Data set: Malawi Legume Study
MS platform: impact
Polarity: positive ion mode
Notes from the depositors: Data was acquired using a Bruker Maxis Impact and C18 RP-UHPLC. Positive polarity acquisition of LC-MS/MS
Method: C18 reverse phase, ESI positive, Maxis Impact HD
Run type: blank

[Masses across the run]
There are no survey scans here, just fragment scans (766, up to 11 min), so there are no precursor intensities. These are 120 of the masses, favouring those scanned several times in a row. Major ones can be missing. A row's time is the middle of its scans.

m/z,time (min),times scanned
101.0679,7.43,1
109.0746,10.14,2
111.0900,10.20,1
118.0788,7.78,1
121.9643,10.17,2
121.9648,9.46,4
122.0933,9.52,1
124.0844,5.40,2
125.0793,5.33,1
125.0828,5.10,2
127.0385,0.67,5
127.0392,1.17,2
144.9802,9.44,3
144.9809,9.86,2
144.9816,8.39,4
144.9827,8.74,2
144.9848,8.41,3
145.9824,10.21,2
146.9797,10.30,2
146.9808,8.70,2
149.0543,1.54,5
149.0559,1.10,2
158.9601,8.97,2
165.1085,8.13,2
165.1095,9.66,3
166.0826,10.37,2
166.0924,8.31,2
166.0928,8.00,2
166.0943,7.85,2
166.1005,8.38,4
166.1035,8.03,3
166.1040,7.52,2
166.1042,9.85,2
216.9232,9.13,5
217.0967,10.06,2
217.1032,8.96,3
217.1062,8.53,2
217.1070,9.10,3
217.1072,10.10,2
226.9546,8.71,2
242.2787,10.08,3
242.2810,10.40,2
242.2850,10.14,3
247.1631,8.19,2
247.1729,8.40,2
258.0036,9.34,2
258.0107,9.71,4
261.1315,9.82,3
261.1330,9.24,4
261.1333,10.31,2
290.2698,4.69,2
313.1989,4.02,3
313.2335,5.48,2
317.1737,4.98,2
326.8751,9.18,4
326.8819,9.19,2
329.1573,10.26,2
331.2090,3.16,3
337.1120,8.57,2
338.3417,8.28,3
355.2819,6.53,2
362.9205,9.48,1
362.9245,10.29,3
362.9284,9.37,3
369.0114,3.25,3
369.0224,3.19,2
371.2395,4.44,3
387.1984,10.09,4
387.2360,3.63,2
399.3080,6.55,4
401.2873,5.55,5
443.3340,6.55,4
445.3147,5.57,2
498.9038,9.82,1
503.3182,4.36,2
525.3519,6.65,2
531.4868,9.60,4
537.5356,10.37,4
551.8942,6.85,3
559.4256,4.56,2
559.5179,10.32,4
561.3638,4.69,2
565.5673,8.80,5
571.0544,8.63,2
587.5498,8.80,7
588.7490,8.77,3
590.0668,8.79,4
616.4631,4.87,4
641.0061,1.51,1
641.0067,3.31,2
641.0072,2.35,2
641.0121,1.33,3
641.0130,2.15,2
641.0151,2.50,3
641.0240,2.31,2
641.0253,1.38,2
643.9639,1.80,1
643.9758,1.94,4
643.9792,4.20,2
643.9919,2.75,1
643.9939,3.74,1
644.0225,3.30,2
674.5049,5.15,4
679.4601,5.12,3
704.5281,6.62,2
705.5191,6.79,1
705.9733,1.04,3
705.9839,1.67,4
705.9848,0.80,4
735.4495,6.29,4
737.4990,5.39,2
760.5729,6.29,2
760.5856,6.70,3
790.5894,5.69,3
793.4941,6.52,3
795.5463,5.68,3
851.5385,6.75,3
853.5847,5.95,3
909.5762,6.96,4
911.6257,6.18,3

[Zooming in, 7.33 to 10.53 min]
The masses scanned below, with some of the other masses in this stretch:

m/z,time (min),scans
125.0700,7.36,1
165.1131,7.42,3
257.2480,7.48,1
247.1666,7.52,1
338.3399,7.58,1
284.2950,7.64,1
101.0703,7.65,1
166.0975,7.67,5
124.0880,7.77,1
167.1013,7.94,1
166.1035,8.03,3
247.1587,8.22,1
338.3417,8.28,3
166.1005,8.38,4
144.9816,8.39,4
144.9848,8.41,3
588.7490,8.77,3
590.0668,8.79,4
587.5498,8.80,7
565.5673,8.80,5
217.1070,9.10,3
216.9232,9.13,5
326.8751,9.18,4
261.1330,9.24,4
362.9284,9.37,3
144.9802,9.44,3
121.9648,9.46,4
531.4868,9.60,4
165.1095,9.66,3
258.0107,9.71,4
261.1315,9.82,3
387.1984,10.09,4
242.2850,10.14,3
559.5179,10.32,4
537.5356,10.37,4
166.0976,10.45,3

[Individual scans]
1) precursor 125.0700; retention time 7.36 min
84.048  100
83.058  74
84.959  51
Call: Best ion formula, uncertain: C6H9N2O+. May be an in-source fragment.

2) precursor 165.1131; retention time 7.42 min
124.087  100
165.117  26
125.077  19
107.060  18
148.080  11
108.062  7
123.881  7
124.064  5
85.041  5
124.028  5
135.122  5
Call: Best ion formula, uncertain: C8H13N4+. This scan alone may not settle the call.
Peaks:
  124.087 C6H10N3+ loss of C2H3N
  107.060 C6H7N2+ loss of C2H6N2

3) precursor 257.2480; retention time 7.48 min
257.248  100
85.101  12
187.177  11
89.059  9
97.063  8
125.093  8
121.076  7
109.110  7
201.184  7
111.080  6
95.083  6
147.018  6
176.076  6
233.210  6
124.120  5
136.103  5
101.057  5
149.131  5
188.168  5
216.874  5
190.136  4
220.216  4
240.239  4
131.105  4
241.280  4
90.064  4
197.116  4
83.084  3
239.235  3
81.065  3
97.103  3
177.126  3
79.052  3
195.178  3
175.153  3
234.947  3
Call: Ion formula C16H33O2+; adduct and structure open.

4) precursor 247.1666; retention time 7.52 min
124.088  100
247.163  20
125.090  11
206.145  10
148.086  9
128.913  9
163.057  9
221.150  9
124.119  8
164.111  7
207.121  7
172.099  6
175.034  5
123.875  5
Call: Best ion formula, uncertain: C12H19N6+. This scan alone may not settle the call.
Peaks:
  221.150 C10H17N6+ loss of C2H2
  148.086 C8H10N3+ loss of C4H9N3
  124.088 C6H10N3+

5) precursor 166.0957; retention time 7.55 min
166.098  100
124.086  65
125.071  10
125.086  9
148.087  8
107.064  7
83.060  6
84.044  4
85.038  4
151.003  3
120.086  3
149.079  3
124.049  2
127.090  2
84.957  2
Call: Ion C8H12N3O+, likely [M+H]+ of C8H11N3O; structure open.
Peaks:
  166.098 C8H12N3O+ (precursor)
  148.087 C8H10N3+ loss of H2O
  125.071 C6H9N2O+ loss of C2H3N
  124.086 C6H10N3+ loss of C2H2O
  84.044 C4H6NO+ loss of C4H6N2
  83.060 C4H7N2+ loss of C4H5NO
Candidates for C8H11N3O [M+H]+, with the chance of each:
  CC(=O)Nc1ccc(C)c(N)n1 (in silico) 0.08
  CC(=O)Nc1cc(C)cc(N)n1 (in silico) 0.04
  CC(=O)Nc1nc(N)ccc1C (in silico) 0.03
  none of these 0.85

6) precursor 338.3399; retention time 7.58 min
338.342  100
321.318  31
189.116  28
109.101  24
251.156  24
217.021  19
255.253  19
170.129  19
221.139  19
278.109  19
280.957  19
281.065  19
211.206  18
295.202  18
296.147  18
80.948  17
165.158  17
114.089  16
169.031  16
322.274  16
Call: Ion formula C22H44NO+; adduct and structure open. This scan alone may not settle the call.

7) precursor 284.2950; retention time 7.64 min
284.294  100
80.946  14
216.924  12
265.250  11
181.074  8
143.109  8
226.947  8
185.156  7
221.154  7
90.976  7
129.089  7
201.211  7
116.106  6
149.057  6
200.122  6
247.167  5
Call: Best ion formula, uncertain: C18H38NO+.

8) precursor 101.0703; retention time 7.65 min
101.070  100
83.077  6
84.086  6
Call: Best ion formula, uncertain: C4H9N2O+. This scan alone may not settle the call.

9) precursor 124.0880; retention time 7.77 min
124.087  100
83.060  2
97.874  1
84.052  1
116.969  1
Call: Best ion formula, uncertain: C6H10N3+. This scan alone may not settle the call.
Peaks:
  124.087 C6H10N3+ (precursor)
  83.060 C4H7N2+ loss of C2H3N

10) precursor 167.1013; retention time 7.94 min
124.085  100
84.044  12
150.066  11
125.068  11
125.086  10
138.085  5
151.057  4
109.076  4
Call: Ion formula C8H12N3O+; adduct and structure open. What was isolated is the M+1 isotope of that ion.

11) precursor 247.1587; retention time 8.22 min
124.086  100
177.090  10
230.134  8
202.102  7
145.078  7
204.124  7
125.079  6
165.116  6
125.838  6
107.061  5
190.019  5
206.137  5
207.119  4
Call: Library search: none. Formula candidates: C10H23N4OS+ 0.13.

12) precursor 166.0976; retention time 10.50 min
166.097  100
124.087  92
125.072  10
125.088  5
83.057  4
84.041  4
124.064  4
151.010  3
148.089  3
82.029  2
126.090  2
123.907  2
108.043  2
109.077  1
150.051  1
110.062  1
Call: Ion C8H12N3O+, likely [M+H]+ of C8H11N3O; structure open.
Peaks:
  166.097 C8H12N3O+ (precursor)
  125.072 C6H9N2O+ loss of C2H3N
  124.087 C6H10N3+ loss of C2H2O
Candidates for C8H11N3O [M+H]+, with the chance of each:
  N-(4,6-dimethylpyrimidin-2-yl)acetamide, CC(=O)Nc1nc(C)cc(C)n1 0.05
  N-(2,5-dimethylpyrimidin-4-yl)acetamide, CC(=O)Nc1nc(C)ncc1C (in silico) 0.05
  none of these 0.90

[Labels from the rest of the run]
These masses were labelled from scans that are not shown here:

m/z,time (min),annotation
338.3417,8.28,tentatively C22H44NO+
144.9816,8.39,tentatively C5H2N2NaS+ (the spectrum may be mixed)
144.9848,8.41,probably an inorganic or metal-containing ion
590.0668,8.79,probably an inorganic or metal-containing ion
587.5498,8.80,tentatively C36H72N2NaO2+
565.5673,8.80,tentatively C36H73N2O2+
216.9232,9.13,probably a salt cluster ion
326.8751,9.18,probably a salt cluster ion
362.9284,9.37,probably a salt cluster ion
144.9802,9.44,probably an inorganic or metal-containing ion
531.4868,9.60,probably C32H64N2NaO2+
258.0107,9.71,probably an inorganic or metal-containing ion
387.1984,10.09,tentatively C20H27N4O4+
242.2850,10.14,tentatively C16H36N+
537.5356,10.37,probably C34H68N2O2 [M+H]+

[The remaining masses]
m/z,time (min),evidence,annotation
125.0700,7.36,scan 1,tentatively C6H9N2O+
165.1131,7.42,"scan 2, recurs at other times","tentatively C8H13N4+ (perhaps background, or a peak's tail)"
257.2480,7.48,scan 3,probably C16H33O2+
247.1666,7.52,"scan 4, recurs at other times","tentatively C12H19N6+ (perhaps background, or a peak's tail)"
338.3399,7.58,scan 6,probably C22H44NO+
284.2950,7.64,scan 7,tentatively C18H38NO+
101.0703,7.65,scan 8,tentatively C4H9N2O+
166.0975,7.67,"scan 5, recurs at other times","probably C8H11N3O [M+H]+ (perhaps background, or a peak's tail)"
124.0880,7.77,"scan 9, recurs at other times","tentatively C6H10N3+ (perhaps background, or a peak's tail)"
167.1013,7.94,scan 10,perhaps an isotope peak of C8H12N3O+
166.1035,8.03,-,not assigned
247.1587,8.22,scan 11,not assigned
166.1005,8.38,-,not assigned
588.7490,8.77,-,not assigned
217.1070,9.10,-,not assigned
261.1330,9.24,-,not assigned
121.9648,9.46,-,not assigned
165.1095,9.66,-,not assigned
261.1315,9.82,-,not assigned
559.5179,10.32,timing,probably [M+Na]+ of the molecule that gives 537.5356 (C34H68N2O2)
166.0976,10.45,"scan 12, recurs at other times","probably C8H11N3O [M+H]+ (perhaps background, or a peak's tail)"

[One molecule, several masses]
- At 10.37 min, 2 masses probably come from one molecule, C34H68N2O2: 537.5356 [M+H]+ and 559.5179 [M+Na]+.